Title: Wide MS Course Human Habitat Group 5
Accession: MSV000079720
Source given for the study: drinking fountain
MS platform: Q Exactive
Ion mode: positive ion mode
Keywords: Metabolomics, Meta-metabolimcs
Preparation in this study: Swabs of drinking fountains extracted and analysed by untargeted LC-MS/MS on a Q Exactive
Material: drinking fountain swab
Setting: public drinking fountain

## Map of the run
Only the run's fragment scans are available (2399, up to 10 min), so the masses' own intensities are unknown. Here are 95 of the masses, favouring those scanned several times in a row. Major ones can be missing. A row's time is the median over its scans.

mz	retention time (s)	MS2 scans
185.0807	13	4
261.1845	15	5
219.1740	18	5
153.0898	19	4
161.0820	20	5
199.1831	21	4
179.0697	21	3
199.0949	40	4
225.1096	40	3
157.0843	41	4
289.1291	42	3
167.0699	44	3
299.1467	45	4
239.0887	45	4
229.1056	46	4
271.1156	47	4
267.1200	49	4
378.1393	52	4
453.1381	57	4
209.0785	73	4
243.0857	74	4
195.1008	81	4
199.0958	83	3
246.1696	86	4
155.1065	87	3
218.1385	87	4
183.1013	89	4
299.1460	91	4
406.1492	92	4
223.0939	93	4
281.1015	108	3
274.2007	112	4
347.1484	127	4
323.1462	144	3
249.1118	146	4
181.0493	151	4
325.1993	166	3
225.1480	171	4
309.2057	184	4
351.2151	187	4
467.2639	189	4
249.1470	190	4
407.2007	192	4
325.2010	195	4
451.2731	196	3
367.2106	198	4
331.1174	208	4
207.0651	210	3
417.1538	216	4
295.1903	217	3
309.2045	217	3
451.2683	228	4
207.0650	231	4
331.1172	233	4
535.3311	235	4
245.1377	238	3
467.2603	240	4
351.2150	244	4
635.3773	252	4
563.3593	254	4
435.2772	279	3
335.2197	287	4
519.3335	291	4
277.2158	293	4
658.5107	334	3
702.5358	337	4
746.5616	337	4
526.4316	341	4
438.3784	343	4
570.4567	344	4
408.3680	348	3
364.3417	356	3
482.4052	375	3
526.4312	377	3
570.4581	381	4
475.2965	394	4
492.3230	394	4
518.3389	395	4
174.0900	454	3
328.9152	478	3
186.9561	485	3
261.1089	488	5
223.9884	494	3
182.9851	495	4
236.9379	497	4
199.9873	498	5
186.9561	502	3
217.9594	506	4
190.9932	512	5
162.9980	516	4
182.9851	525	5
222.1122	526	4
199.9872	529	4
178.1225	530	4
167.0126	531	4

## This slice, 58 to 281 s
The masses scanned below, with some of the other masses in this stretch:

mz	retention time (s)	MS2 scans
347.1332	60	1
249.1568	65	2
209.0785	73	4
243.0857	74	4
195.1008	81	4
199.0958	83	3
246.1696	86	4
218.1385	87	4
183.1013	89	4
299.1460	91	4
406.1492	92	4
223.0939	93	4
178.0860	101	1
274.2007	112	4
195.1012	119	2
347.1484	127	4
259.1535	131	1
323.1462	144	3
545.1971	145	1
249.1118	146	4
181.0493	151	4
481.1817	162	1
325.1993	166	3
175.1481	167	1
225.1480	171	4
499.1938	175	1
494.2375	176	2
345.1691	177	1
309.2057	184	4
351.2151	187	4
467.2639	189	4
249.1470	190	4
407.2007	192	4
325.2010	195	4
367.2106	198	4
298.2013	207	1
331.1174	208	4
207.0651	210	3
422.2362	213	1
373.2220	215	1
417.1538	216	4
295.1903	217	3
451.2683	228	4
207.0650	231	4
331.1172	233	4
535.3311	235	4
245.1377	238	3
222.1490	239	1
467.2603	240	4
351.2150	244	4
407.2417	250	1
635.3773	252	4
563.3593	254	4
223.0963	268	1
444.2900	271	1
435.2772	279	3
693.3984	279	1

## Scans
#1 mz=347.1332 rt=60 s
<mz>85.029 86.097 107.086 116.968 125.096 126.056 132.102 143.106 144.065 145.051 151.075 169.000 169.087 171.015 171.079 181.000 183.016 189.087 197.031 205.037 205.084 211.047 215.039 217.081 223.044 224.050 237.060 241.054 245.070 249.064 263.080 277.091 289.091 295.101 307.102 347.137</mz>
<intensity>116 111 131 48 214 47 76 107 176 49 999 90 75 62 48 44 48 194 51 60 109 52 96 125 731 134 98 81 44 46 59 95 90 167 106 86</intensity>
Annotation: Low-mass fragments fit 169.087 C9H13O3+, 144.065 C6H10NO3+, 143.106 C8H15O2+, 132.102 C6H14NO2+, 107.086 C8H11+, 86.097 C5H12N+, 85.029 C4H5O2+.

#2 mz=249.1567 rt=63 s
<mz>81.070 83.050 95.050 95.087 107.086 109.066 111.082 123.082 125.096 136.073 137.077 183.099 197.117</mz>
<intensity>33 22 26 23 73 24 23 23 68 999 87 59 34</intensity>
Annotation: The ion is C12H22N2NaO2+.
Peaks: 107.086 C8H11+ | 136.073 C6H11NNaO+

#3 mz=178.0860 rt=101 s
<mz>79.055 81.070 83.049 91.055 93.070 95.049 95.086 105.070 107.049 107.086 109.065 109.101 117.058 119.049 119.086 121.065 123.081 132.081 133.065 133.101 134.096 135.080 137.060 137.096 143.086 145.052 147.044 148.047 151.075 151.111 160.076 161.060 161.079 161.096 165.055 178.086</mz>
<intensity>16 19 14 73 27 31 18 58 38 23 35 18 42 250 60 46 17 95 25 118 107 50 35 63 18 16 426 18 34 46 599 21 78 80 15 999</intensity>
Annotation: Likely formula C10H11NO2 ([M+H]+, ion C10H12NO2+).
Peaks: 91.055 C7H7+ (C3H5NO2 lost) | 93.070 C7H9+ (C3H3NO2 lost) | 95.049 C6H7O+ (C4H5NO lost) | 105.070 C8H9+ (C2H3NO2 lost) | 107.049 C7H7O+ (C3H5NO lost) | 109.065 C7H9O+ (C3H3NO lost) | 119.049 C8H7O+ (C2H5NO lost) | 119.086 C9H11+ (CHNO2 lost) | 121.065 C8H9O+ (C2H3NO lost) | 132.081 C9H10N+ (CH2O2 lost) | 133.065 C9H9O+ (CH3NO lost) | 134.096 C9H12N+ (CO2 lost) | 137.060 C8H9O2+ (C2H3N lost) | 147.044 C9H7O2+ (CH5N lost) | 151.075 C9H11O2+ (HCN lost) | 160.076 C10H10NO+ (H2O lost) | 178.086 C10H12NO2+ precursor

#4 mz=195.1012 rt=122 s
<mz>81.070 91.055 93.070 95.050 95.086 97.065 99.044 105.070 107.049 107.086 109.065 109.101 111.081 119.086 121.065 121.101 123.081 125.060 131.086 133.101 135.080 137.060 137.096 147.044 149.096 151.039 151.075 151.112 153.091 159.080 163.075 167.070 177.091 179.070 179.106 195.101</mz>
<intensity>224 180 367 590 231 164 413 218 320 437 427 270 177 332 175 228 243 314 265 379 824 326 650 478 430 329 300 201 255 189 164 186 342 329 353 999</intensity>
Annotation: The ion is C11H15O3+.
Peaks: 81.070 C6H9+ | 91.055 C7H7+ | 93.070 C7H9+ | 95.050 C6H7O+ | 95.086 C7H11+ | 97.065 C6H9O+ (C5H6O2 lost) | 99.044 C5H7O2+ (C6H8O lost) | 105.070 C8H9+ (C3H6O3 lost) | 107.049 C7H7O+ (C4H8O2 lost) | 107.086 C8H11+ (C3H4O3 lost) | 109.065 C7H9O+ (C4H6O2 lost) | 109.101 C8H13+ (C3H2O3 lost) | 111.081 C7H11O+ (C4H4O2 lost) | 119.086 C9H11+ (C2H4O3 lost) | 121.065 C8H9O+ (C3H6O2 lost) | 125.060 C7H9O2+ (C4H6O lost) | 131.086 C10H11+ (CH2O2 + H2O lost) | 137.060 C8H9O2+ (C3H6O lost) | 137.096 C9H13O+ (C2H2O2 lost) | 147.044 C9H7O2+ | 151.039 C8H7O3+ (C3H8 lost) | 151.075 C9H11O2+ (C2H4O lost) | 151.112 C10H15O+ (CO2 lost) | 159.080 C11H11O+ (2 H2O lost) | 163.075 C10H11O2+ (CH4O lost) | 167.070 C9H11O3+ (C2H4 lost) | 177.091 C11H13O2+ (H2O lost) | 179.070 C10H11O3+ (CH4 lost) | 195.101 C11H15O3+ precursor

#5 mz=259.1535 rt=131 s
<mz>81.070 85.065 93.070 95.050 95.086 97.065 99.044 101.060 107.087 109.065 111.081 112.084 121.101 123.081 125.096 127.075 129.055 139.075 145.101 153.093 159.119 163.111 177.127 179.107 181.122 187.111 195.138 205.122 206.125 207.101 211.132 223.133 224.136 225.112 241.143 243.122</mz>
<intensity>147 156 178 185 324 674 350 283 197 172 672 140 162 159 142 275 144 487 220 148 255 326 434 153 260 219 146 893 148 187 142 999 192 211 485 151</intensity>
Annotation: The ion is C13H23O5+.
Peaks: 81.070 C6H9+ | 85.065 C5H9O+ | 93.070 C7H9+ | 95.050 C6H7O+ | 95.086 C7H11+ | 97.065 C6H9O+ | 99.044 C5H7O2+ | 101.060 C5H9O2+ | 109.065 C7H9O+ | 111.081 C7H11O+ | 127.075 C7H11O2+ | 129.055 C6H9O3+ | 139.075 C8H11O2+ | 145.101 C11H13+ | 163.111 C11H15O+ | 177.127 C12H17O+ | 179.107 C11H15O2+ | 181.122 C11H17O2+ (C2H6O3 lost) | 187.111 C13H15O+ | 195.138 C12H19O2+ (CH2O2 + H2O lost) | 205.122 C13H17O2+ (3 H2O lost) | 207.101 C12H15O3+ | 211.132 C12H19O3+ (CH4O2 lost) | 223.133 C13H19O3+ (2 H2O lost) | 225.112 C12H17O4+ | 241.143 C13H21O4+ (H2O lost) | 243.122 C12H19O5+ (CH4 lost)

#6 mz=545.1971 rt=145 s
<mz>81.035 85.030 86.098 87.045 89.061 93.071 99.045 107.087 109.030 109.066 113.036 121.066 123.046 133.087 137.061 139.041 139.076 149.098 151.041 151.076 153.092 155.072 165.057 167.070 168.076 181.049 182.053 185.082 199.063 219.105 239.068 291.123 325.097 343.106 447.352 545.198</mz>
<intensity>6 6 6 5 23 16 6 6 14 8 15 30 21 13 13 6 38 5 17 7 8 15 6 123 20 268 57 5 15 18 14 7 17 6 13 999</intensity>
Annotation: Likely formula C26H34O11 ([M+Na]+, ion C26H34NaO11+).
Peaks: 137.061 C8H9O2+ | 139.076 C8H11O2+ | 167.070 C9H11O3+ | 181.049 C9H9O4+ | 239.068 C13H12NaO3+ | 545.198 C26H34NaO11+ precursor

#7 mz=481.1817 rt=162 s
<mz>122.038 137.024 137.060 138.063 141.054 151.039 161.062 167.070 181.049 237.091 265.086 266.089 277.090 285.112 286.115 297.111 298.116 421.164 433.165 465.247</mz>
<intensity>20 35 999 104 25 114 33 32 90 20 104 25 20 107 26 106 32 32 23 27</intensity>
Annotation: Likely formula C27H28O8 ([M+H]+, ion C27H29O8+).
Peaks: 137.060 C8H9O2+ | 151.039 C8H7O3+ | 181.049 C9H9O4+ | 265.086 C17H13O3+ | 285.112 C17H17O4+ | 297.111 C18H17O4+

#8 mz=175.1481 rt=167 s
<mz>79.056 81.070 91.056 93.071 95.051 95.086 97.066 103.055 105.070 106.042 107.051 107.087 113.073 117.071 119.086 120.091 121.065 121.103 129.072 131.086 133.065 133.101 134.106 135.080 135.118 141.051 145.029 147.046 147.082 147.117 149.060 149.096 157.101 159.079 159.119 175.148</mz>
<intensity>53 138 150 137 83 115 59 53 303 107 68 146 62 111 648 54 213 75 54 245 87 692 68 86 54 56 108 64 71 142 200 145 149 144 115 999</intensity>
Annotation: The ion is C13H19+. This scan alone may not settle the call.
Chance of each structure for C13H20O [M+H-H2O]+: 0.11 2,5,5-trimethyl-1,3,6,7-tetrahydronaphthalen-2-ol, CC1(O)CC=C2C(=CCCC2(C)C)C1 | 0.03 CC1=CC2=CC(O)CC(C)(C)C2CC1 (in silico) | 0.86 not listed
Peaks: 81.070 C6H9+ (C7H10 lost) | 95.086 C7H11+ (C6H8 lost) | 105.070 C8H9+ (C5H10 lost) | 119.086 C9H11+ (C4H8 lost) | 131.086 C10H11+ (C3H8 lost) | 147.117 C11H15+ (C2H4 lost) | 175.148 C13H19+ precursor

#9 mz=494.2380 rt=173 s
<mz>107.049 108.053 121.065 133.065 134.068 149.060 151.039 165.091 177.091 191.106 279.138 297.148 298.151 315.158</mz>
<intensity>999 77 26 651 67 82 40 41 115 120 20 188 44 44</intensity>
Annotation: [M+NH4]+ of 1,7-bis(4-hydroxyphenyl)-5-[(2R,3R,4S,5S,6R)-3,4,5-trihydroxy-6-(hydroxymethyl)oxan-2-yl]oxyheptan-3-one (C25H32O9); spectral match. O=C(CCc1ccc(O)cc1)CC(CCc1ccc(O)cc1)OC1OC(CO)C(O)C(O)C1O A positional isomer or stereoisomer could give the same spectrum. Class: Phenylpropanoids and polyketides / Diarylheptanoids.
Peaks: 107.049 C7H7O+ | 121.065 C8H9O+ | 133.065 C9H9O+ | 149.060 C9H9O2+ | 165.091 C10H13O2+ | 177.091 C11H13O2+ | 191.106 C12H15O2+ | 297.148 C19H21O3+ | 315.158 C19H23O4+

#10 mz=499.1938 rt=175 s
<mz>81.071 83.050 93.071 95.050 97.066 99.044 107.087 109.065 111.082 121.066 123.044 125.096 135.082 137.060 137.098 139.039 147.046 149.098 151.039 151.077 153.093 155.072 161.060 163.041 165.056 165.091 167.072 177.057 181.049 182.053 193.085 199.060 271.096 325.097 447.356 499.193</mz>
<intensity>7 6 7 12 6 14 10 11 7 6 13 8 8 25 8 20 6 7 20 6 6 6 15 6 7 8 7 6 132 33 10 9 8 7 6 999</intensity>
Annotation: Comes out with scan 9, and together they fit one molecule, C25H32O9, as [M+NH4]+ there and [M+Na]+ here. That would make the ion C25H32NaO9+.
Peaks: 95.050 C6H7O+ | 99.044 C5H7O2+ | 109.065 C7H9O+ | 123.044 C7H7O2+ | 137.060 C8H9O2+ | 139.039 C7H7O3+ | 151.039 C8H7O3+ | 161.060 C10H9O2+ | 165.091 C10H13O2+ | 181.049 C9H9O4+ | 193.085 C11H13O3+ | 199.060 C9H11O5+ | 271.096 C16H15O4+ | 499.193 C25H32NaO9+ precursor

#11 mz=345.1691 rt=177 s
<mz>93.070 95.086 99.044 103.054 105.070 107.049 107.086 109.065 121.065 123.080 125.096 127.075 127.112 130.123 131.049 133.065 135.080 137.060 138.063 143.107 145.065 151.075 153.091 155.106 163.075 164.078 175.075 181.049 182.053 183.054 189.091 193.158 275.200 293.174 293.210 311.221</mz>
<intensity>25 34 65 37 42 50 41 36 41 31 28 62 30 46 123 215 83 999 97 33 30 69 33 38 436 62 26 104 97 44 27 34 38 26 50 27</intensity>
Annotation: The ion is C20H25O5+.
Peaks: 99.044 C5H7O2+ | 105.070 C8H9+ | 107.049 C7H7O+ | 107.086 C8H11+ | 121.065 C8H9O+ | 127.075 C7H11O2+ | 131.049 C9H7O+ | 133.065 C9H9O+ | 137.060 C8H9O2+ | 151.075 C9H11O2+ | 163.075 C10H11O2+ | 181.049 C9H9O4+

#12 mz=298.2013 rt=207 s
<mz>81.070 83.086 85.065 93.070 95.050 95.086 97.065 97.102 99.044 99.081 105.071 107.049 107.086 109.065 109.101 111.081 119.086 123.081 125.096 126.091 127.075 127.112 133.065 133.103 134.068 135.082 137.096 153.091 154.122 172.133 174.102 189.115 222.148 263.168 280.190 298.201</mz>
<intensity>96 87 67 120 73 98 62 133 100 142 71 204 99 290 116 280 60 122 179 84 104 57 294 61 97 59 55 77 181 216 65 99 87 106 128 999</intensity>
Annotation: The ion is C16H28NO4+.
Peaks: 81.070 C6H9+ | 83.086 C6H11+ | 85.065 C5H9O+ | 93.070 C7H9+ | 95.050 C6H7O+ | 95.086 C7H11+ | 97.065 C6H9O+ | 97.102 C7H13+ | 99.044 C5H7O2+ | 99.081 C6H11O+ | 107.049 C7H7O+ | 107.086 C8H11+ | 109.065 C7H9O+ | 109.101 C8H13+ | 111.081 C7H11O+ | 119.086 C9H11+ | 126.091 C7H12NO+ | 127.075 C7H11O2+ | 127.112 C8H15O+ | 133.065 C9H9O+ | 137.096 C9H13O+ | 154.122 C9H16NO+ | 172.133 C9H18NO2+ | 222.148 C13H20NO2+ (C3H8O2 lost) | 280.190 C16H26NO3+ (H2O lost) | 298.201 C16H28NO4+ precursor

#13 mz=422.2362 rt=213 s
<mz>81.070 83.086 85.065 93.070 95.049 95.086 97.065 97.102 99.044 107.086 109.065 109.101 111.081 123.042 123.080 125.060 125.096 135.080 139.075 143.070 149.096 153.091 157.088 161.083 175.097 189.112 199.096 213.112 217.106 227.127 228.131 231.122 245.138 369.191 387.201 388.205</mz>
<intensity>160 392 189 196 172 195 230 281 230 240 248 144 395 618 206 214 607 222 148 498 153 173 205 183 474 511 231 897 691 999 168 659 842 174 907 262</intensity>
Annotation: The ion is C19H36NO9+. Likely class: Glycerolipids.
Peaks: 81.070 C6H9+ | 83.086 C6H11+ | 85.065 C5H9O+ | 93.070 C7H9+ | 95.049 C6H7O+ | 95.086 C7H11+ | 97.065 C6H9O+ | 97.102 C7H13+ | 99.044 C5H7O2+ | 107.086 C8H11+ | 109.065 C7H9O+ | 109.101 C8H13+ | 111.081 C7H11O+ | 125.060 C7H9O2+ | 139.075 C8H11O2+ | 143.070 C7H11O3+ | 157.088 C11H11N+• | 161.083 C10H11NO+• | 175.097 C8H15O4+ | 189.112 C9H17O4+ | 199.096 C10H15O4+ | 213.112 C11H17O4+ | 217.106 C10H17O5+ | 227.127 C12H19O4+ | 231.122 C11H19O5+ | 245.138 C12H21O5+ | 369.191 C19H29O7+ (2 H2O + NH3 lost) | 387.201 C19H31O8+ (H2O + NH3 lost)

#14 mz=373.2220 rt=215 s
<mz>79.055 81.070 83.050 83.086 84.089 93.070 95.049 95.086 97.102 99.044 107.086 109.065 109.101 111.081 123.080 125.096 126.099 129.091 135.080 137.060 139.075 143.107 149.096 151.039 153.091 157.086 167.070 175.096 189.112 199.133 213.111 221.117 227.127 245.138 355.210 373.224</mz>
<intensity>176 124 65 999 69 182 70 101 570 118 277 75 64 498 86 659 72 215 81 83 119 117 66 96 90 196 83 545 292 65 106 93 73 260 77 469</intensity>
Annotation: Best ion formula, uncertain: C19H33O7+.
Peaks: 79.055 C6H7+ | 81.070 C6H9+ | 83.050 C5H7O+ | 83.086 C6H11+ | 93.070 C7H9+ | 95.049 C6H7O+ | 95.086 C7H11+ | 97.102 C7H13+ | 99.044 C5H7O2+ | 107.086 C8H11+ | 109.065 C7H9O+ | 109.101 C8H13+ | 111.081 C7H11O+ | 129.091 C7H13O2+ | 137.060 C8H9O2+ | 139.075 C8H11O2+ | 143.107 C8H15O2+ | 151.039 C8H7O3+ | 157.086 C8H13O3+ | 167.070 C9H11O3+ | 175.096 C8H15O4+ | 189.112 C9H17O4+ | 199.133 C11H19O3+ | 213.111 C11H17O4+ | 245.138 C12H21O5+ | 355.210 C19H31O6+ (H2O lost) | 373.224 C19H33O7+ precursor

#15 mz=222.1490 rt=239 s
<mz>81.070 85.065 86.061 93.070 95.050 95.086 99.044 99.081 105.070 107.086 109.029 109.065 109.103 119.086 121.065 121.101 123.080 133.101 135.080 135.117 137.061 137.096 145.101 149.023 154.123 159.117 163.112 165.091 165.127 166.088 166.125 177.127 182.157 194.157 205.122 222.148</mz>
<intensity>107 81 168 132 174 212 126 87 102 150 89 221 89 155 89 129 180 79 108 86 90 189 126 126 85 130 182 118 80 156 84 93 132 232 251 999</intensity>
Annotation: The ion is C13H20NO2+.
Peaks: 81.070 C6H9+ | 85.065 C5H9O+ | 86.061 C4H8NO+ | 93.070 C7H9+ | 95.050 C6H7O+ | 95.086 C7H11+ | 99.044 C5H7O2+ | 99.081 C6H11O+ | 105.070 C8H9+ | 107.086 C8H11+ | 109.029 C6H5O2+ | 109.065 C7H9O+ | 119.086 C9H11+ | 121.065 C8H9O+ | 135.117 C10H15+ (C3H5NO2 lost) | 137.096 C9H13O+ (C4H7NO lost) | 145.101 C11H13+ (C2H7NO2 lost) | 154.123 C9H16NO+ (C4H4O lost) | 159.117 C12H15+ (CH5NO2 lost) | 163.112 C11H15O+ (C2H5NO lost) | 165.091 C10H13O2+ (C3H7N lost) | 165.127 C11H17O+ (C2H3NO lost) | 177.127 C12H17O+ (CH3NO lost) | 205.122 C13H17O2+ (NH3 lost) | 222.148 C13H20NO2+ precursor

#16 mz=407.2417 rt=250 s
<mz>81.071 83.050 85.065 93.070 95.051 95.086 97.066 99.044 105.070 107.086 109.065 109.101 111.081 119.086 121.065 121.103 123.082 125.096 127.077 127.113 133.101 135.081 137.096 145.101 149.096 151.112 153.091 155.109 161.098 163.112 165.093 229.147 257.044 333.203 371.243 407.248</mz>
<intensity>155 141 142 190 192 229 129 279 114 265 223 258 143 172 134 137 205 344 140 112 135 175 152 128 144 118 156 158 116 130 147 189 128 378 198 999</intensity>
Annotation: Low-mass fragments fit 163.112 C11H15O+, 151.112 C10H15O+, 145.101 C11H13+, 137.096 C9H13O+, 121.065 C8H9O+, 119.086 C9H11+, 111.081 C7H11O+, 109.101 C8H13+, 109.065 C7H9O+, 107.086 C8H11+, 105.070 C8H9+, 99.044 C5H7O2+, 95.086 C7H11+, 93.070 C7H9+, 85.065 C5H9O+, 83.050 C5H7O+.

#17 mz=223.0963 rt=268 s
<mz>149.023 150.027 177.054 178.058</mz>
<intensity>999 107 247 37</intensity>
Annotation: [M+H]+ of C12H14O4: Diethyl phthalate, CCOC(=O)c1ccccc1C(=O)OCC.
Chance of each structure for C12H14O4 [M+H]+: 0.91 Diethyl phthalate, CCOC(=O)c1ccccc1C(=O)OCC | 0.09 not listed
Peaks: 149.023 C8H5O3+ (C4H10O lost) | 177.054 C10H9O3+ (C2H6O lost)

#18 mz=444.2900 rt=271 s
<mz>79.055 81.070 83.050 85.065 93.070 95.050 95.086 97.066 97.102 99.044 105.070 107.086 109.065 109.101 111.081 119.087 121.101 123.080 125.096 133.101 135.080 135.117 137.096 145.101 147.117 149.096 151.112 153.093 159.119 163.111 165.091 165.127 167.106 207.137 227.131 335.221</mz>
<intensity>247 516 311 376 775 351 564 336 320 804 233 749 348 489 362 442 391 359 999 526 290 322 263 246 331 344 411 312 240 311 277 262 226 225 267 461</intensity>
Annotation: Tentative formulas, best first: C30H38NO2+, score 0.63. Under C30H38NO2+: fragments: 207.137 C13H19O2+, 167.106 C10H15O2+, 165.127 C11H17O+, 165.091 C10H13O2+, 163.111 C11H15O+, 151.112 C10H15O+, 147.117 C11H15+, 145.101 C11H13+, 137.096 C9H13O+, 135.117 C10H15+, 111.081 C7H11O+, 109.101 C8H13+, 109.065 C7H9O+, 107.086 C8H11+, 105.070 C8H9+, 99.044 C5H7O2+, 97.102 C7H13+, 95.086 C7H11+, 95.050 C6H7O+, 93.070 C7H9+, 85.065 C5H9O+, 83.050 C5H7O+, 81.070 C6H9+, 79.055 C6H7+.

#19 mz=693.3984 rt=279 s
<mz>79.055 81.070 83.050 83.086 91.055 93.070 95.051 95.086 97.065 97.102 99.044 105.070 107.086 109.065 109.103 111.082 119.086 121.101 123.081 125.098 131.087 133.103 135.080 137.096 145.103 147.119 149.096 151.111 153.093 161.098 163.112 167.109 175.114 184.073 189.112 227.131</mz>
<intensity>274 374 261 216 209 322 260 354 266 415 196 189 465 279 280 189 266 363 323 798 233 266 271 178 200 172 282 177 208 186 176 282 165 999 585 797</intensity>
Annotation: Low-mass fragments fit 163.112 C11H15O+, 137.096 C9H13O+, 119.086 C9H11+, 109.065 C7H9O+, 107.086 C8H11+, 105.070 C8H9+, 99.044 C5H7O2+, 97.102 C7H13+, 97.065 C6H9O+, 95.086 C7H11+, 93.070 C7H9+, 91.055 C7H7+, 83.086 C6H11+, 83.050 C5H7O+, 81.070 C6H9+, 79.055 C6H7+. Often a marker: 91.055 (benzyl or tropylium); isomers are possible.

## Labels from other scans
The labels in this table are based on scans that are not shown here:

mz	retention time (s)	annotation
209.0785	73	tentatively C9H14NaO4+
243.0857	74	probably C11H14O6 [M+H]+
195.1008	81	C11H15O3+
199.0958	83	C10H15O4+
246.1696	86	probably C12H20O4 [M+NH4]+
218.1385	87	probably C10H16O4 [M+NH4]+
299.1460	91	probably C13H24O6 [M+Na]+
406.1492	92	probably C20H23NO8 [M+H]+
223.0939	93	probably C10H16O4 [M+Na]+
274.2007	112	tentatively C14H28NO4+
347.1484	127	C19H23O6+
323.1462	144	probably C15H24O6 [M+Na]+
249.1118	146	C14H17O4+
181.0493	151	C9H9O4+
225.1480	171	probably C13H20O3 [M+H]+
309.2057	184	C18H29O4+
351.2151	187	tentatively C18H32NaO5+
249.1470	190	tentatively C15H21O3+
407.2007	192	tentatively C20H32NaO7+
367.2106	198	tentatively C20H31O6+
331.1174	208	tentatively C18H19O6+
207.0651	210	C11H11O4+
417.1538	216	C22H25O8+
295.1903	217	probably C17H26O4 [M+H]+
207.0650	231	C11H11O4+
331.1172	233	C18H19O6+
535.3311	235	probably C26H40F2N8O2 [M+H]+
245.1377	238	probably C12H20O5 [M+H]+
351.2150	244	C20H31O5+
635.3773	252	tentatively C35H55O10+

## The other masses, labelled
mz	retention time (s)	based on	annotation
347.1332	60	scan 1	unknown
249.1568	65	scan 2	C12H22N2NaO2+
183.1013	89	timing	probably [M+H-H2O]+ of the molecule that gives 218.1385 (C10H16O4)
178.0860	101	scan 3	probably C10H11NO2 [M+H]+
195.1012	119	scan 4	C11H15O3+
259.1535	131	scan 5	C13H23O5+
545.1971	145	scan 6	probably C26H34O11 [M+Na]+
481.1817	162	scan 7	probably C27H28O8 [M+H]+
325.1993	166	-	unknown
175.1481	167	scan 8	probably C13H19+
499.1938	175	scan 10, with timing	probably [M+Na]+ of the molecule that gives 494.2375 (C25H32O9)
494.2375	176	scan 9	putatively 1,7-bis(4-hydroxyphenyl)-5-[(2R,3R,4S,5S,6R)-3,4,5-trihydroxy-6-(hydroxymethyl)oxan-2-yl]oxyheptan-3-one or an isomer, C25H32O9 [M+NH4]+
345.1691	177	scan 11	C20H25O5+
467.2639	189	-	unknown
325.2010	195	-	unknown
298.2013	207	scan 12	C16H28NO4+
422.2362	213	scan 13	C19H36NO9+
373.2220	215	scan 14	tentatively C19H33O7+
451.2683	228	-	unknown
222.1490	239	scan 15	C13H20NO2+
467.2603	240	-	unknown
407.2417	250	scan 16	unknown
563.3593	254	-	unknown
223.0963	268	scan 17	Diethyl phthalate, C12H14O4 [M+H]+, usually a lab contaminant
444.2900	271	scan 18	unknown
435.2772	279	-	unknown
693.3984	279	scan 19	unknown

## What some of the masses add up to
- At 87 s, 2 masses probably come from one molecule, C10H16O4: 218.1385 [M+NH4]+ and 183.1013 [M+H-H2O]+.
- At 176 s, 2 masses probably come from one molecule, putatively 1,7-bis(4-hydroxyphenyl)-5-[(2R,3R,4S,5S,6R)-3,4,5-trihydroxy-6-(hydroxymethyl)oxan-2-yl]oxyheptan-3-one or an isomer (C25H32O9): 494.2375 [M+NH4]+ and 499.1938 [M+Na]+.